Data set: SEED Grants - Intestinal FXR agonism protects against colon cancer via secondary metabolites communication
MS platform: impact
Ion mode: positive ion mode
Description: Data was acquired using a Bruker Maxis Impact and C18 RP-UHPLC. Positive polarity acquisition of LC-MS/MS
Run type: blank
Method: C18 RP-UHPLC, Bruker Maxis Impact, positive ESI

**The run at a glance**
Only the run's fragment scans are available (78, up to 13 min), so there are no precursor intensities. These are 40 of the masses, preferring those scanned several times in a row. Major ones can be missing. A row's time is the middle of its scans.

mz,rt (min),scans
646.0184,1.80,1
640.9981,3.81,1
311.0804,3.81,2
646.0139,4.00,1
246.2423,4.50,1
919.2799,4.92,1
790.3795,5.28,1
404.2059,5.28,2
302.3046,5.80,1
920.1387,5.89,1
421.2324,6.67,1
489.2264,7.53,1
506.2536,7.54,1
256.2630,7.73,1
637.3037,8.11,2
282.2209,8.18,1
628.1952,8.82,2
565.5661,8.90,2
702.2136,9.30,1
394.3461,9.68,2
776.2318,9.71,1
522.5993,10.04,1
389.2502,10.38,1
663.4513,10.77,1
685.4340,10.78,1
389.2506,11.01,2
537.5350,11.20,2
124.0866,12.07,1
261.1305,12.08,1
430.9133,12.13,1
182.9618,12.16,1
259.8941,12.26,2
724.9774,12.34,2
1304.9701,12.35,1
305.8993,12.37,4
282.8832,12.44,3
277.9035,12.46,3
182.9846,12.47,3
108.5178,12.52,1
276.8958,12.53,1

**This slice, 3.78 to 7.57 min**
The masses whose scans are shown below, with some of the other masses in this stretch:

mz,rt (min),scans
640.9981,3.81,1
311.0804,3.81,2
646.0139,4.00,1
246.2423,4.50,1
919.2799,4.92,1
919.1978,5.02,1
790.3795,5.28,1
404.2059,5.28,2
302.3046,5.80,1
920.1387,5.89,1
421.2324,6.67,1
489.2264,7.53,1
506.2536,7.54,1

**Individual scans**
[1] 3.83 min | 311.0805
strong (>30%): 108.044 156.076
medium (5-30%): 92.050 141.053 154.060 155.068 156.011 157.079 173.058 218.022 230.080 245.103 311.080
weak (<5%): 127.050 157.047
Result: Likely Sulfadimethoxine, COc1cc(NS(=O)(=O)c2ccc(N)cc2)nc(OC)n1 (C12H14N4O4S, [M+H]+). Estimated probability 0.78.
Fragment ions:
- 92.050 C6H6N+ from *c1ccc(N)cc1
- 108.044 C6H6NO+
- 154.060 C6H8N3O2+ from *Nc1cc(OC)nc(OC)n1
- 156.011 C6H6NO2S+ from *S(=O)(=O)c1ccc(N)cc1
- 156.076 C6H10N3O2+ from *Nc1cc(OC)nc(OC)n1
- 173.058 C9H7N3O+•
- 218.022 C6H8N3O4S+ from *S(=O)(=O)Nc1cc(OC)nc(OC)n1
- 245.103 C12H13N4O2+ loss of H2O2S
- 311.080 C12H15N4O4S+ (precursor)
Possible structures for C12H14N4O4S [M+H]+ (probability):
- Sulfadimethoxine, COc1cc(NS(=O)(=O)c2ccc(N)cc2)nc(OC)n1, p=78%
- sulphamoprine, COc1cc(OC)nc(NS(=O)(=O)c2ccc(N)cc2)n1, p=9%
- Sulfadoxine, COc1ncnc(NS(=O)(=O)c2ccc(N)cc2)c1OC, p=5%
- something else, p=8%

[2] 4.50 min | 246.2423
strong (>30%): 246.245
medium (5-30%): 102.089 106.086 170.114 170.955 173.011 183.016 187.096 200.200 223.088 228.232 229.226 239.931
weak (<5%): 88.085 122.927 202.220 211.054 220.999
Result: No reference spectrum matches. Formula candidates: C14H32NO2+ 0.37. Losses from the precursor: H2O to 228.232, C2H6O to 200.200.

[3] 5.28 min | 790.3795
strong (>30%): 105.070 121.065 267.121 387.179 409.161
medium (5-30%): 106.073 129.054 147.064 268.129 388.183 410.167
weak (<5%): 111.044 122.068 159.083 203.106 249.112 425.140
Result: Tentative composition C44H56NO12+. This ion alone may not settle the call. Estimated probability 0.71.
Fragment ions:
- 105.070 C8H9+
- 121.065 C8H9O+
- 129.054 C6H9O3+
- 249.112 C14H17O4+
- 267.121 C14H19O5+
- 387.179 C22H27O6+
- 425.140 C27H21O5+

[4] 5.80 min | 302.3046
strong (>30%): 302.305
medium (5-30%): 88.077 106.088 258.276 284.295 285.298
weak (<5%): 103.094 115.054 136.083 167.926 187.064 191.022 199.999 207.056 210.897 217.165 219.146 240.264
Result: Likely formula C18H39NO2 ([M+H]+, ion C18H40NO2+).

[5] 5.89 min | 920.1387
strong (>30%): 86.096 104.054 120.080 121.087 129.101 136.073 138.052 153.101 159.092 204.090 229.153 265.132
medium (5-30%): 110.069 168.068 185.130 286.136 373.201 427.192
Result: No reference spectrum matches. No confident formula.

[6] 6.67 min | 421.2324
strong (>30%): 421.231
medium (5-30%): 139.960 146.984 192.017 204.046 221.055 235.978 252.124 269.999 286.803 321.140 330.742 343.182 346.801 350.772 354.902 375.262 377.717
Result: Tentative composition C18H39NaO7P+.

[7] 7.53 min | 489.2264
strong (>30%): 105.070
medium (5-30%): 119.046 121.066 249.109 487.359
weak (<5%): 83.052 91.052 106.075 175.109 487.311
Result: Tentative composition C30H33O6+. This ion alone may not settle the call. Estimated probability 0.74.
Fragment ions:
- 105.070 C8H9+

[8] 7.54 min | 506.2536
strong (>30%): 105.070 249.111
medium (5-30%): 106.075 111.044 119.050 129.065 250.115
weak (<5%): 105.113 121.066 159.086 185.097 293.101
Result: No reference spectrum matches. No confident formula.

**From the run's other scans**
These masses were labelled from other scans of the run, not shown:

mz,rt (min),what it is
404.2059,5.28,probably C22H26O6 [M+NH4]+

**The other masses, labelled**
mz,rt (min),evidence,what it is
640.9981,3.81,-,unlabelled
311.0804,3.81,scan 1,"likely Sulfadimethoxine, C12H14N4O4S [M+H]+, often an added standard"
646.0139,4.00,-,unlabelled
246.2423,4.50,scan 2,unlabelled
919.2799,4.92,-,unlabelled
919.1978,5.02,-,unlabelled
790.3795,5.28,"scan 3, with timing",probably [2M+NH4]+ of the molecule that gives 404.2059 (C22H26O6)
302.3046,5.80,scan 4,probably C18H39NO2 [M+H]+
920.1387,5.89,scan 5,unlabelled
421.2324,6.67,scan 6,tentatively C18H39NaO7P+
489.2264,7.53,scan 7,tentatively C30H33O6+
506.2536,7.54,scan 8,unlabelled

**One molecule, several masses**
- At 5.28 min, 2 masses probably come from one molecule, C22H26O6: 404.2059 [M+NH4]+ and 790.3795 [2M+NH4]+.